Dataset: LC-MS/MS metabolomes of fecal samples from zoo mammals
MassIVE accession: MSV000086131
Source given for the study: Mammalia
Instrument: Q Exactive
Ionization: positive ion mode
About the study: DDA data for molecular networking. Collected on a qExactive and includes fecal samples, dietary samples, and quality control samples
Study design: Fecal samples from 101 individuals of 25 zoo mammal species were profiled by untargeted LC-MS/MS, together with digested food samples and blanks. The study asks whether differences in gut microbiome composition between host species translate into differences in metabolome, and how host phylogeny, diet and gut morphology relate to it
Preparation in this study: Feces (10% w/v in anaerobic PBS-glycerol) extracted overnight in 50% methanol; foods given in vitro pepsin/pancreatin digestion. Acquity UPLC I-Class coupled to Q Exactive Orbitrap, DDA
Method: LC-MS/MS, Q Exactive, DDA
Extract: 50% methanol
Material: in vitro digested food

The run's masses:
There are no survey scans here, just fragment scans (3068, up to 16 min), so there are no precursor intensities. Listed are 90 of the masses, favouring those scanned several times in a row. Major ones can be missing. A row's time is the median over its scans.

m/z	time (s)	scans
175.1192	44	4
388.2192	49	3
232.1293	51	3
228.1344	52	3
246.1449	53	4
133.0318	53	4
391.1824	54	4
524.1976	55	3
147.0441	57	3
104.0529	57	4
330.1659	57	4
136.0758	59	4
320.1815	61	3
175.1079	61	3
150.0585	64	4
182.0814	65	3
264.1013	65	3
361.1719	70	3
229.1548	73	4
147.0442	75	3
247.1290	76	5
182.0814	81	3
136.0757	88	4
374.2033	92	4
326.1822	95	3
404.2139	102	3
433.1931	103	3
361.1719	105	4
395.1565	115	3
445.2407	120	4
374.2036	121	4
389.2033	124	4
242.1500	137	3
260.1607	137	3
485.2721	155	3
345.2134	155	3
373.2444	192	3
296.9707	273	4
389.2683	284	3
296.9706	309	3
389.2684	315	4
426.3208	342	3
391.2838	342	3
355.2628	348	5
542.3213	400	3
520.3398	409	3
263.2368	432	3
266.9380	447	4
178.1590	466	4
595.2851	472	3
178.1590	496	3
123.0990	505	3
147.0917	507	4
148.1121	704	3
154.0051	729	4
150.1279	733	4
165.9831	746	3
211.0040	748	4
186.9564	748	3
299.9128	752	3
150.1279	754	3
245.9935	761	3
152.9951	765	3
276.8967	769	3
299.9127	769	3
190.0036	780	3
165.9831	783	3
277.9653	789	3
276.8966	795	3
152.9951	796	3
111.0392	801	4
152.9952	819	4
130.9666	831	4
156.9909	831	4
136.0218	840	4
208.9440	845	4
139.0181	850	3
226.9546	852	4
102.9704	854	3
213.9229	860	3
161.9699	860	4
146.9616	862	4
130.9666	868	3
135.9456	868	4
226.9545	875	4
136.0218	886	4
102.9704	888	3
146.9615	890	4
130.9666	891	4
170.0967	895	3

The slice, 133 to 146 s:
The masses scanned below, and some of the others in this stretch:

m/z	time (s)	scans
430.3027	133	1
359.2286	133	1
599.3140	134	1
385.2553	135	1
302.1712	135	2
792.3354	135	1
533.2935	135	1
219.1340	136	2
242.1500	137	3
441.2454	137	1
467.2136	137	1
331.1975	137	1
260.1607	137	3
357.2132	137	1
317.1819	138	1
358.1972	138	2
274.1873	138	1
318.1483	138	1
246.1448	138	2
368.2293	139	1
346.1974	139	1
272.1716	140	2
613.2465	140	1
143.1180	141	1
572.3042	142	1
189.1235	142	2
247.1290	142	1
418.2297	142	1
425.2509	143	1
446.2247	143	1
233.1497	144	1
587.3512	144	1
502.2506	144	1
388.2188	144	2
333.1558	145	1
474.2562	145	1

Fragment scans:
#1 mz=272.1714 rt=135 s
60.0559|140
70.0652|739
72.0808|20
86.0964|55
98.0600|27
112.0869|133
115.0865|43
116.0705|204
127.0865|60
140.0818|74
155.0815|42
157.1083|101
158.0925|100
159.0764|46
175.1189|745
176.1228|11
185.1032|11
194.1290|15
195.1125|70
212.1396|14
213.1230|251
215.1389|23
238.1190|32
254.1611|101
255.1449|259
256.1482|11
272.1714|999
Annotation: Tentative: Prolylarginine (C11H21N5O3, [M+H]+), N=C(N)NCCCC(NC(=O)C1CCCN1)C(=O)O, or a close isomer.
Peak formulas, by exact mass: 70.0652 = C4H8N+ | 72.0808 = C4H10N+ | 98.0600 = C5H8NO+ (loss of C6H14N4O2) | 112.0869 = C5H10N3+ (loss of C6H12N2O3) | 115.0865 = C5H11N2O+ (loss of C6H11N3O2) | 116.0705 = C5H10NO2+ (loss of C6H12N4O) | 140.0818 = C6H10N3O+ (loss of C5H12N2O2) | 157.1083 = C6H13N4O+ (loss of C5H9NO2) | 158.0925 = C6H12N3O2+ (loss of C5H10N2O) | 175.1189 = C6H15N4O2+ (loss of C5H7NO) | 194.1290 = C10H16N3O+ (loss of CH6N2O2) | 195.1125 = C10H15N2O2+ (loss of CH7N3O) | 213.1230 = C10H17N2O3+ (loss of CH5N3) | 254.1611 = C11H20N5O2+ (loss of H2O) | 255.1449 = C11H19N4O3+ (loss of NH3) | 272.1714 = precursor

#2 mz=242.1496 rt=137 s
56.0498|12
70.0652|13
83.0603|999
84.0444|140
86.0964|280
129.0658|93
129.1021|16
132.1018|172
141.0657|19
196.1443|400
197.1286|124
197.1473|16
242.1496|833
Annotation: Ion formula C11H20N3O3+; adduct and structure open. (p = 0.99).
Peak formulas, by exact mass: 83.0603 = C4H7N2+ (loss of C7H13NO3) | 84.0444 = C4H6NO+ (loss of C7H14N2O2) | 86.0964 = C5H12N+ (loss of C6H8N2O3) | 129.0658 = C5H9N2O2+ (loss of C6H11NO) | 132.1018 = C6H14NO2+ (loss of C5H6N2O) | 196.1443 = C10H18N3O+ (loss of CH2O2) | 197.1286 = C10H17N2O2+ (loss of CH3NO) | 242.1496 = precursor

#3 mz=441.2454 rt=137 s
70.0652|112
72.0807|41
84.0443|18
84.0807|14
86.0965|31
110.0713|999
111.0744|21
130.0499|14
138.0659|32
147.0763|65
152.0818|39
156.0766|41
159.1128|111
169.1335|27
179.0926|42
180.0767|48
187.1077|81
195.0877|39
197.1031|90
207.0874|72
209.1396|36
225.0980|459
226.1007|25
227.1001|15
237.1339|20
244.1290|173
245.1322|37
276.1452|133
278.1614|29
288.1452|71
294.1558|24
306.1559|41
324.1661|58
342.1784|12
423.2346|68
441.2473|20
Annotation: C19H33N6O6+; most likely C19H32N6O6 as [M+H]+. No structure assigned. (p = 0.99). Likely class: Polypeptides.
Peak formulas, by exact mass: 70.0652 = C4H8N+ | 72.0807 = C4H10N+ | 110.0713 = C5H8N3+ | 147.0763 = C5H11N2O3+ | 156.0766 = C6H10N3O2+ | 159.1128 = C7H15N2O2+ | 179.0926 = C8H11N4O+ | 180.0767 = C8H10N3O2+ | 187.1077 = C8H15N2O3+ | 197.1031 = C8H13N4O2+ | 207.0874 = C9H11N4O2+ | 225.0980 = C9H13N4O3+ | 244.1290 = C10H18N3O4+ (loss of C9H15N3O2) | 276.1452 = C13H18N5O2+ (loss of C6H15NO4) | 306.1559 = C14H20N5O3+ (loss of C5H13NO3) | 324.1661 = C14H22N5O4+ (loss of C5H11NO2) | 423.2346 = C19H31N6O5+ (loss of H2O) | 441.2473 = precursor
Ranked candidates for C19H32N6O6 [M+H]+: CC(C)C(NC(=O)C(NC(=O)C(CO)NC(=O)C(N)Cc1cnc[nH]1)C(C)C)C(=O)O (in silico), p=13% | none of these, p=87%

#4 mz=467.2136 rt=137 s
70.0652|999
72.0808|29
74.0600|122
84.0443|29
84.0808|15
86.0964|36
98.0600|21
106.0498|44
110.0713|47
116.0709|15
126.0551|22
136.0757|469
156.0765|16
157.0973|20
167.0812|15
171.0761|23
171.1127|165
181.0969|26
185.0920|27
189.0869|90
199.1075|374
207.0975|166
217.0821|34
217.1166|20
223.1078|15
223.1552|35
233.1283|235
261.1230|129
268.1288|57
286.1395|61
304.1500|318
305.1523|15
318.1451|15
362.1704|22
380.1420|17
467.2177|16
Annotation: C21H31N4O8+; most likely C21H30N4O8 as [M+H]+. No structure assigned. (p = 0.97). Likely class: Polypeptides.
Peak formulas, by exact mass: 70.0652 = C4H8N+ | 74.0600 = C3H8NO+ | 106.0498 = C3H8NO3+ | 110.0713 = C5H8N3+ | 136.0757 = C8H10NO+ | 171.1127 = C8H15N2O2+ | 189.0869 = C7H13N2O4+ | 199.1075 = C9H15N2O3+ | 207.0975 = C7H15N2O5+ | 233.1283 = C13H17N2O2+ | 261.1230 = C14H17N2O3+ | 268.1288 = C12H18N3O4+ (loss of C9H13NO4) | 286.1395 = C12H20N3O5+ (loss of C9H11NO3) | 304.1500 = C12H22N3O6+ (loss of C9H9NO2) | 467.2177 = precursor

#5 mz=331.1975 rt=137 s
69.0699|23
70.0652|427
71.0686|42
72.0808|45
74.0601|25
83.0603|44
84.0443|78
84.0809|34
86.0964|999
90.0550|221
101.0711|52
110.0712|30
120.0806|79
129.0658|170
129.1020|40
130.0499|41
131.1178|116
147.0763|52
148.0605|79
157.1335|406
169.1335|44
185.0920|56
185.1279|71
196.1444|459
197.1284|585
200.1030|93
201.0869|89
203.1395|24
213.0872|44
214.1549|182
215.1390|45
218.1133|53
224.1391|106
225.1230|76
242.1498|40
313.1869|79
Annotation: C14H27N4O5+; most likely C14H26N4O5 as [M+H]+. No structure assigned. (p = 0.95).
Peak formulas, by exact mass: 70.0652 = C4H8N+ | 72.0808 = C4H10N+ | 83.0603 = C4H7N2+ | 84.0443 = C4H6NO+ | 86.0964 = C5H12N+ | 90.0550 = C3H8NO2+ | 101.0711 = C4H9N2O+ | 120.0806 = C8H10N+ | 129.0658 = C5H9N2O2+ | 129.1020 = C6H13N2O+ | 130.0499 = C5H8NO3+ | 131.1178 = C6H15N2O+ | 147.0763 = C5H11N2O3+ (loss of C9H16N2O2) | 148.0605 = C5H10NO4+ (loss of C9H17N3O) | 157.1335 = C8H17N2O+ (loss of C6H10N2O4) | 169.1335 = C9H17N2O+ (loss of C5H10N2O4) | 185.0920 = C8H13N2O3+ (loss of C6H14N2O2) | 185.1279 = C9H17N2O2+ (loss of C5H10N2O3) | 196.1444 = C10H18N3O+ (loss of C4H9NO4) | 197.1284 = C10H17N2O2+ (loss of C4H10N2O3) | 200.1030 = C8H14N3O3+ (loss of C6H13NO2) | 201.0869 = C8H13N2O4+ (loss of C6H14N2O) | 213.0872 = C9H13N2O4+ (loss of C5H14N2O) | 214.1549 = C10H20N3O2+ (loss of C4H7NO3) | 215.1390 = C10H19N2O3+ (loss of C4H8N2O2) | 218.1133 = C8H16N3O4+ (loss of C6H11NO) | 224.1391 = C11H18N3O2+ (loss of C3H9NO3) | 225.1230 = C11H17N2O3+ (loss of C3H10N2O2) | 242.1498 = C11H20N3O3+ (loss of C3H7NO2) | 313.1869 = C14H25N4O4+ (loss of H2O)

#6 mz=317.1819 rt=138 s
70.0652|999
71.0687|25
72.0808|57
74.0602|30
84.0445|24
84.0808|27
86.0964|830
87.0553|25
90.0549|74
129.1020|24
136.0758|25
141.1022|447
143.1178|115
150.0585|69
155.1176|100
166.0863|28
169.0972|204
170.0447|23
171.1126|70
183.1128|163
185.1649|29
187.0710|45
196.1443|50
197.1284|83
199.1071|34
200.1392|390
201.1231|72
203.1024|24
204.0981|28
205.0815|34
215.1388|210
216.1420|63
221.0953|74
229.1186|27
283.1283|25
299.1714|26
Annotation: C13H25N4O5+; most likely C13H24N4O5 as [M+H]+. No structure assigned. This scan alone may not settle the call. (p = 0.91).
Peak formulas, by exact mass: 70.0652 = C4H8N+ | 72.0808 = C4H10N+ | 86.0964 = C5H12N+ | 90.0549 = C3H8NO2+ | 141.1022 = C7H13N2O+ (loss of C6H12N2O4) | 143.1178 = C7H15N2O+ (loss of C6H10N2O4) | 155.1176 = C8H15N2O+ (loss of C5H10N2O4) | 169.0972 = C8H13N2O2+ (loss of C5H12N2O3) | 171.1126 = C8H15N2O2+ (loss of C5H10N2O3) | 183.1128 = C9H15N2O2+ (loss of C4H10N2O3) | 187.0710 = C7H11N2O4+ (loss of C6H14N2O) | 196.1443 = C10H18N3O+ (loss of C3H7NO4) | 197.1284 = C10H17N2O2+ (loss of C3H8N2O3) | 200.1392 = C9H18N3O2+ (loss of C4H7NO3) | 201.1231 = C9H17N2O3+ (loss of C4H8N2O2) | 215.1388 = C10H19N2O3+ (loss of C3H6N2O2)

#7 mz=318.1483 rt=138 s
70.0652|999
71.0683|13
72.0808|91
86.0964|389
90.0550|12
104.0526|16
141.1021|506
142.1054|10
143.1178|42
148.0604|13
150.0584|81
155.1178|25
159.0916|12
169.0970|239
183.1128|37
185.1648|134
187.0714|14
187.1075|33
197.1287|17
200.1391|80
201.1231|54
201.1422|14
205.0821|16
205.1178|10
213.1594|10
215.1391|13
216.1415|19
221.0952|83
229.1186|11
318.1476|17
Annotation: Tentatively Pro-Ala-Met, CSCCC(NC(=O)C(C)NC(=O)C1CCCN1)C(=O)O or a related isomer (C13H23N3O4S, [M+H]+). (p = 0.54).
Peak formulas, by exact mass: 70.0652 = C4H8N+ | 72.0808 = C4H10N+ | 86.0964 = C5H12N+ | 141.1021 = C7H13N2O+ (loss of C6H11NO3S) | 143.1178 = C7H15N2O+ (loss of C6H9NO3S) | 150.0584 = C5H12NO2S+ (loss of C8H12N2O2) | 169.0970 = C8H13N2O2+ (loss of C5H11NO2S) | 185.1648 = C10H21N2O+ (loss of C3H3NO3S) | 200.1391 = C9H18N3O2+ (loss of C4H6O2S) | 201.1231 = C9H17N2O3+ (loss of C4H7NOS) | 221.0952 = C8H17N2O3S+ (loss of C5H7NO) | 318.1476 = precursor

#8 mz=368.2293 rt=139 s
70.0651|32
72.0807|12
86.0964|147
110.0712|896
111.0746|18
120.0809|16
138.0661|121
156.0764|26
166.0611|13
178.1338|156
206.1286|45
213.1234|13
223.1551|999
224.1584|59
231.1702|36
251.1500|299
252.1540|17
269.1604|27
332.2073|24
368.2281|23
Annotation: Tentatively CC(C)CC(NC(=O)C(N)Cc1cnc[nH]1)C(=O)NC(C(=O)O)C(C)C or a related isomer (C17H29N5O4, [M+H]+). (p = 0.51).
Peak formulas, by exact mass: 86.0964 = C5H12N+ | 110.0712 = C5H8N3+ | 138.0661 = C6H8N3O+ | 178.1338 = C10H16N3+ (loss of C7H14N2O4) | 206.1286 = C11H16N3O+ (loss of C6H14N2O3) | 223.1551 = C11H19N4O+ (loss of C6H11NO3) | 251.1500 = C12H19N4O2+ (loss of C5H11NO2) | 368.2281 = precursor
Ranked candidates for C17H29N5O4 [M+H]+: CC(C)CC(NC(=O)C(N)Cc1cnc[nH]1)C(=O)NC(C(=O)O)C(C)C, p=7% | CCC(C)C(NC(=O)C(N)Cc1cnc[nH]1)C(=O)NC(C(=O)O)C(C)C, p=3% | none of these, p=90%

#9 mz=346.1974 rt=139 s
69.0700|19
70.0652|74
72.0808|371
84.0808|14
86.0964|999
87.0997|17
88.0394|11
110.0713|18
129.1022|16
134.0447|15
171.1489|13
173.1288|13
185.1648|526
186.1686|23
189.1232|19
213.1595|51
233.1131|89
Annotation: C15H28N3O6+; most likely C15H27N3O6 as [M+H]+. No structure assigned. (p = 0.96).
Peak formulas, by exact mass: 70.0652 = C4H8N+ | 72.0808 = C4H10N+ | 86.0964 = C5H12N+ | 185.1648 = C10H21N2O+ (loss of C5H7NO5) | 213.1595 = C11H21N2O2+ (loss of C4H7NO4) | 233.1131 = C9H17N2O5+ (loss of C6H11NO)

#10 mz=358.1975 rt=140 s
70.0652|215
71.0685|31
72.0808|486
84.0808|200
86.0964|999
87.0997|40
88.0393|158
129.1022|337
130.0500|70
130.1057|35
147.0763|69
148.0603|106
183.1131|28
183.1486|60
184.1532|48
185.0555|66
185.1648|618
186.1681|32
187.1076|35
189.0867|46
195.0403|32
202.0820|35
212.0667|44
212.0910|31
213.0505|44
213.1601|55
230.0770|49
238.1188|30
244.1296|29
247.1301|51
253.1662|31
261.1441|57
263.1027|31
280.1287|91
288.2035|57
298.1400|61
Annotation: Best ion formula, uncertain: C16H28N3O6+. (p = 0.69).
Peak formulas, by exact mass: 70.0652 = C4H8N+ | 72.0808 = C4H10N+ | 84.0808 = C5H10N+ | 86.0964 = C5H12N+ | 88.0393 = C3H6NO2+ | 129.1022 = C6H13N2O+ | 130.0500 = C5H8NO3+ | 147.0763 = C5H11N2O3+ | 148.0603 = C5H10NO4+ | 183.1486 = C10H19N2O+ (loss of C6H9NO5) | 185.0555 = C7H9N2O4+ (loss of C9H19NO2) | 185.1648 = C10H21N2O+ (loss of C6H7NO5) | 189.0867 = C7H13N2O4+ (loss of C9H15NO2) | 212.0667 = C8H10N3O4+ (loss of C8H18O2) | 213.0505 = C8H9N2O5+ (loss of C8H19NO) | 213.1601 = C11H21N2O2+ (loss of C5H7NO4) | 230.0770 = C8H12N3O5+ (loss of C8H16O) | 261.1441 = C11H21N2O5+ (loss of C5H7NO) | 280.1287 = C13H18N3O4+ | 298.1400 = C13H20N3O5+ (loss of C3H8O)

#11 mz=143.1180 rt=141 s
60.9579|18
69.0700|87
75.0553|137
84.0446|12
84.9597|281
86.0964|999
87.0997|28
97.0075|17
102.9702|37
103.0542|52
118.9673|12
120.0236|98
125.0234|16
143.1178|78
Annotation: C7H15N2O+; most likely C7H14N2O as [M+H]+. No structure assigned. (p = 0.89).
Peak formulas, by exact mass: 69.0700 = C5H9+ (loss of C2H6N2O) | 75.0553 = C2H7N2O+ (loss of C5H8) | 86.0964 = C5H12N+ (loss of C2H3NO) | 143.1178 = precursor

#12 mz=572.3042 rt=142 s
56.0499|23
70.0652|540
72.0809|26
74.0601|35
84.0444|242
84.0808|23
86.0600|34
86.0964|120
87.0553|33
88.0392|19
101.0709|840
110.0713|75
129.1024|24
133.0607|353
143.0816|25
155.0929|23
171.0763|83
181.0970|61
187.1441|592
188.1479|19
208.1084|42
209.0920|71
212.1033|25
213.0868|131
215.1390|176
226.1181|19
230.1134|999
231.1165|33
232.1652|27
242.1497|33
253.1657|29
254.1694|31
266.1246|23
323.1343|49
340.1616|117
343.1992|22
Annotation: Best ion formula, uncertain: C24H42N7O9+. This ion alone may not settle the call. (p = 0.51).
Peak formulas, by exact mass: 70.0652 = C4H8N+ | 84.0444 = C4H6NO+ | 86.0964 = C5H12N+ | 101.0709 = C4H9N2O+ | 110.0713 = C5H8N3+ | 133.0607 = C4H9N2O3+ | 171.0763 = C7H11N2O3+ | 181.0970 = C9H13N2O2+ | 187.1441 = C9H19N2O2+ | 208.1084 = C10H14N3O2+ | 209.0920 = C10H13N2O3+ | 213.0868 = C9H13N2O4+ | 215.1390 = C10H19N2O3+ | 230.1134 = C9H16N3O4+ | 340.1616 = C14H22N5O5+

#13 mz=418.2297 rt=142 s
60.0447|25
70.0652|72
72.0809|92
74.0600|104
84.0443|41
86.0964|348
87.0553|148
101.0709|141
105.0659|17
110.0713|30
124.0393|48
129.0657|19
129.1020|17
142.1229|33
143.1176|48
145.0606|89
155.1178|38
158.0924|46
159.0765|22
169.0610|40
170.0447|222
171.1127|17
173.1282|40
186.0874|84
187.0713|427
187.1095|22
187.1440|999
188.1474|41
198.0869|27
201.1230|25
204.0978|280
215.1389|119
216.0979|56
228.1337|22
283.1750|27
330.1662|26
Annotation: C17H32N5O7+; most likely C17H31N5O7 as [M+H]+. No structure assigned. (p = 0.99).
Peak formulas, by exact mass: 70.0652 = C4H8N+ | 72.0809 = C4H10N+ | 74.0600 = C3H8NO+ | 84.0443 = C4H6NO+ | 86.0964 = C5H12N+ | 87.0553 = C3H7N2O+ | 101.0709 = C4H9N2O+ | 124.0393 = C6H6NO2+ | 143.1176 = C7H15N2O+ | 145.0606 = C5H9N2O3+ | 158.0924 = C6H12N3O2+ | 170.0447 = C7H8NO4+ | 173.1282 = C8H17N2O2+ | 186.0874 = C7H12N3O3+ | 187.0713 = C7H11N2O4+ | 187.1440 = C9H19N2O2+ | 204.0978 = C7H14N3O4+ | 215.1389 = C10H19N2O3+ | 216.0979 = C8H14N3O4+
Ranked candidates for C17H31N5O7 [M+H]+: CC(C)CC(NC(=O)C(N)C(C)O)C(=O)NC(CC(N)=O)C(=O)NC(C)C(=O)O (in silico), p=10% | CCC(C)C(NC(=O)C(N)C(C)O)C(=O)NC(CC(N)=O)C(=O)NC(C)C(=O)O (in silico), p=4% | none of these, p=86%

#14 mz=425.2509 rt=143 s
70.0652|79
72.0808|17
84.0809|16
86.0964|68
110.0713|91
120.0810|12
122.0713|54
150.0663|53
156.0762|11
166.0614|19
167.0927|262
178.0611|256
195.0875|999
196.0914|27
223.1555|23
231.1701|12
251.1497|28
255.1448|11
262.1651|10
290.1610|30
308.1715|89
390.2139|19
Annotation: C19H33N6O5+; most likely C19H32N6O5 as [M+H]+. No structure assigned. (p = 0.92).
Peak formulas, by exact mass: 70.0652 = C4H8N+ | 86.0964 = C5H12N+ | 110.0713 = C5H8N3+ | 122.0713 = C6H8N3+ | 150.0663 = C7H8N3O+ | 167.0927 = C7H11N4O+ | 178.0611 = C8H8N3O2+ | 195.0875 = C8H11N4O2+ | 308.1715 = C14H22N5O3+ (loss of C5H11NO2)
Ranked candidates for C19H32N6O5 [M+H]+: CC(C)CC(NC(=O)C(Cc1cnc[nH]1)NC(=O)CN)C(=O)NC(C(=O)O)C(C)C (in silico), p=8% | CCC(C)C(NC(=O)C(Cc1cnc[nH]1)NC(=O)CN)C(=O)NC(C(=O)O)C(C)C (in silico), p=6% | none of these, p=86%

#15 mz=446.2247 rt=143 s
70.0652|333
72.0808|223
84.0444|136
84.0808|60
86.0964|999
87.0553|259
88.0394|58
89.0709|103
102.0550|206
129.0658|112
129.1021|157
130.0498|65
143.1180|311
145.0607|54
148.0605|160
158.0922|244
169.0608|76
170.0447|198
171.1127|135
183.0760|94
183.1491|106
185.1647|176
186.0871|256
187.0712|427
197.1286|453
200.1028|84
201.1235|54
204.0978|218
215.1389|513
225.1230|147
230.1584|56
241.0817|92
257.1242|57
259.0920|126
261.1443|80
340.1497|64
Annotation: C18H32N5O8+; most likely C18H31N5O8 as [M+H]+. No structure assigned. (p = 0.92).
Peak formulas, by exact mass: 70.0652 = C4H8N+ | 72.0808 = C4H10N+ | 84.0444 = C4H6NO+ | 84.0808 = C5H10N+ | 86.0964 = C5H12N+ | 87.0553 = C3H7N2O+ | 88.0394 = C3H6NO2+ | 89.0709 = C3H9N2O+ | 102.0550 = C4H8NO2+ | 129.0658 = C5H9N2O2+ | 129.1021 = C6H13N2O+ | 130.0498 = C5H8NO3+ | 143.1180 = C7H15N2O+ | 145.0607 = C5H9N2O3+ | 148.0605 = C5H10NO4+ | 158.0922 = C6H12N3O2+ | 169.0608 = C7H9N2O3+ | 170.0447 = C7H8NO4+ | 171.1127 = C8H15N2O2+ | 183.0760 = C8H11N2O3+ | 183.1491 = C10H19N2O+ | 185.1647 = C10H21N2O+ | 186.0871 = C7H12N3O3+ | 187.0712 = C7H11N2O4+ | 197.1286 = C10H17N2O2+ | 200.1028 = C8H14N3O3+ | 201.1235 = C9H17N2O3+ | 204.0978 = C7H14N3O4+ | 215.1389 = C10H19N2O3+ | 225.1230 = C11H17N2O3+ | 241.0817 = C10H13N2O5+ | 257.1242 = C10H17N4O4+ (loss of C8H15NO4) | 259.0920 = C10H15N2O6+ (loss of C8H17N3O2) | 261.1443 = C11H21N2O5+ (loss of C7H11N3O3) | 340.1497 = C15H22N3O6+ (loss of C3H10N2O2)

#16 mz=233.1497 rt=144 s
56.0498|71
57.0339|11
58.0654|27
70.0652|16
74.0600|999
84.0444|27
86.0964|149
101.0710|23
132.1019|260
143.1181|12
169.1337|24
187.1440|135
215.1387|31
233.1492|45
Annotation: C10H21N2O4+; most likely C10H20N2O4 as [M+H]+. No structure assigned. (p = 0.99).
Peak formulas, by exact mass: 56.0498 = C3H6N+ (loss of C7H15NO4) | 74.0600 = C3H8NO+ (loss of C7H13NO3) | 86.0964 = C5H12N+ (loss of C5H9NO4) | 132.1019 = C6H14NO2+ (loss of C4H7NO2) | 187.1440 = C9H19N2O2+ (loss of CH2O2) | 233.1492 = precursor

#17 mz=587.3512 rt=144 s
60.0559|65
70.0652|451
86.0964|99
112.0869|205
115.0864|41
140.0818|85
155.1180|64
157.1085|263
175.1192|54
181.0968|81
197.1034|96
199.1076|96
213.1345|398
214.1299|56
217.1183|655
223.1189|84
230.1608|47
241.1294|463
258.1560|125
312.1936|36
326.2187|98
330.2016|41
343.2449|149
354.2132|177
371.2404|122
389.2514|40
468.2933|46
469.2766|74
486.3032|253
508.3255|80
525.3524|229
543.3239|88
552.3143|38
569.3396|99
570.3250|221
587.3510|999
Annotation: C25H47N8O8+; most likely C25H46N8O8 as [M+H]+. No structure assigned. (p = 0.94). Likely class: Polypeptides.
Peak formulas, by exact mass: 70.0652 = C4H8N+ | 86.0964 = C5H12N+ | 112.0869 = C5H10N3+ | 115.0864 = C5H11N2O+ | 140.0818 = C6H10N3O+ | 155.1180 = C8H15N2O+ | 157.1085 = C6H13N4O+ | 175.1192 = C6H15N4O2+ | 181.0968 = C9H13N2O2+ | 197.1034 = C8H13N4O2+ | 199.1076 = C9H15N2O3+ | 213.1345 = C9H17N4O2+ | 214.1299 = C8H16N5O2+ | 217.1183 = C9H17N2O4+ | 223.1189 = C10H15N4O2+ | 230.1608 = C9H20N5O2+ | 241.1294 = C10H17N4O3+ | 258.1560 = C10H20N5O3+ | 312.1936 = C16H22N7+ | 326.2187 = C15H28N5O3+ | 330.2016 = C15H28N3O5+ | 343.2449 = C15H31N6O3+ | 371.2404 = C16H31N6O4+ | 389.2514 = C16H33N6O5+ (loss of C9H14N2O3) | 468.2933 = C21H38N7O5+ (loss of C4H9NO3) | 469.2766 = C21H37N6O6+ (loss of C4H10N2O2) | 486.3032 = C21H40N7O6+ (loss of C4H7NO2) | 508.3255 = C24H42N7O5+ (loss of CH5NO3) | 525.3524 = C24H45N8O5+ (loss of CH2O3) | 543.3239 = C23H43N8O7+ (loss of C2H4O) | 552.3143 = C25H42N7O7+ (loss of H2O + NH3) | 569.3396 = C25H45N8O7+ (loss of H2O) | 570.3250 = C25H44N7O8+ (loss of NH3) | 587.3510 = precursor
Ranked candidates for C25H46N8O8 [M+H]+: CC(C)CC(NC(=O)C(NC(=O)C(N)CCCNC(=N)N)C(C)O)C(=O)N1CCCC1C(=O)NC(C(=O)O)C(C)O (in silico), p=6% | CCC(C)C(NC(=O)C(NC(=O)C(N)CCCNC(=N)N)C(C)O)C(=O)N1CCCC1C(=O)NC(C(=O)O)C(C)O (in silico), p=4% | none of these, p=90%

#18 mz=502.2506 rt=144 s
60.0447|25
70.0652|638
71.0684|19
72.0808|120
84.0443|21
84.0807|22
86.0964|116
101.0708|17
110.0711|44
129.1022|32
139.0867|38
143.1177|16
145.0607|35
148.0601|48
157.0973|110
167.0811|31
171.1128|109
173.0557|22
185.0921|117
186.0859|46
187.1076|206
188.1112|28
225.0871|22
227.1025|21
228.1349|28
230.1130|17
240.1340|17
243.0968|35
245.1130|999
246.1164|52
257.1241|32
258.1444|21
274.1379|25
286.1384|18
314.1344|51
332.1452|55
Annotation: Best ion formula, uncertain: C21H36N5O9+. (p = 0.80).
Peak formulas, by exact mass: 70.0652 = C4H8N+ | 72.0808 = C4H10N+ | 86.0964 = C5H12N+ | 110.0711 = C5H8N3+ | 148.0601 = C5H10NO4+ | 157.0973 = C7H13N2O2+ | 171.1128 = C8H15N2O2+ | 185.0921 = C8H13N2O3+ | 187.1076 = C8H15N2O3+ | 245.1130 = C10H17N2O5+ | 314.1344 = C13H20N3O6+ (loss of C8H16N2O3) | 332.1452 = C13H22N3O7+ (loss of C8H14N2O2)

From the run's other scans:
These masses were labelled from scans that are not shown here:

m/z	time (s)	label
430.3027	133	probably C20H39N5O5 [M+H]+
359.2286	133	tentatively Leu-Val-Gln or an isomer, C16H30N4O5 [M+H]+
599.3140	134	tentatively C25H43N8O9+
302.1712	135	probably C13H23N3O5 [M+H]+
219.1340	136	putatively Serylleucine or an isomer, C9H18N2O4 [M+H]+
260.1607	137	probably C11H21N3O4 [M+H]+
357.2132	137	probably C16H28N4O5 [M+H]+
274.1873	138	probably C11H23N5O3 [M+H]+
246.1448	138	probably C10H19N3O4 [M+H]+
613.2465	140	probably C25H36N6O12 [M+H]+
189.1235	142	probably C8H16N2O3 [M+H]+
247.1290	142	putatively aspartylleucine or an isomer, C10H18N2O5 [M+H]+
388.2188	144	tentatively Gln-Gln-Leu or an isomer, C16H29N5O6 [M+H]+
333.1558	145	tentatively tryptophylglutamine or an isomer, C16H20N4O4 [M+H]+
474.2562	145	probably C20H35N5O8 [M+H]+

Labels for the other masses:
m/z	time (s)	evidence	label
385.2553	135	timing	probably [M+NH4]+ of the molecule that gives 368.2293 (C17H29N5O4)
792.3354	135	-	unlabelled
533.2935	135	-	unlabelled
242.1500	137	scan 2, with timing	probably [M+H-H2O]+ of the molecule that gives 260.1607 (C11H21N3O4)
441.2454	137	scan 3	probably C19H32N6O6 [M+H]+
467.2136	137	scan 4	probably C21H30N4O8 [M+H]+
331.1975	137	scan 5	probably C14H26N4O5 [M+H]+
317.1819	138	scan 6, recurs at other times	probably C13H24N4O5 [M+H]+ (perhaps background, or a peak's tail)
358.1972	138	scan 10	tentatively C16H28N3O6+
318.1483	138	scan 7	tentatively Pro-Ala-Met or an isomer, C13H23N3O4S [M+H]+
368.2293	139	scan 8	tentatively CC(C)CC(NC(=O)C(N)Cc1cnc[nH]1)C(=O)NC(C(=O)O)C(C)C or an isomer, C17H29N5O4 [M+H]+
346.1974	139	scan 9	probably C15H27N3O6 [M+H]+
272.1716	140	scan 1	tentatively Prolylarginine or an isomer, C11H21N5O3 [M+H]+
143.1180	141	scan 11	probably C7H14N2O [M+H]+
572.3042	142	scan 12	tentatively C24H42N7O9+
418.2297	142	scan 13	probably C17H31N5O7 [M+H]+
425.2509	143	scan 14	probably C19H32N6O5 [M+H]+
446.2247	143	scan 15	probably C18H31N5O8 [M+H]+
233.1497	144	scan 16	probably C10H20N2O4 [M+H]+
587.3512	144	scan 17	probably C25H46N8O8 [M+H]+
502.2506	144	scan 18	tentatively C21H36N5O9+

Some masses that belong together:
- At 137 s, 2 masses probably come from one molecule, C11H21N3O4: 260.1607 [M+H]+ and 242.1500 [M+H-H2O]+.
- At 139 s, 2 masses probably come from one molecule, tentatively CC(C)CC(NC(=O)C(N)Cc1cnc[nH]1)C(=O)NC(C(=O)O)C(C)C or an isomer (C17H29N5O4): 368.2293 [M+H]+ and 385.2553 [M+NH4]+.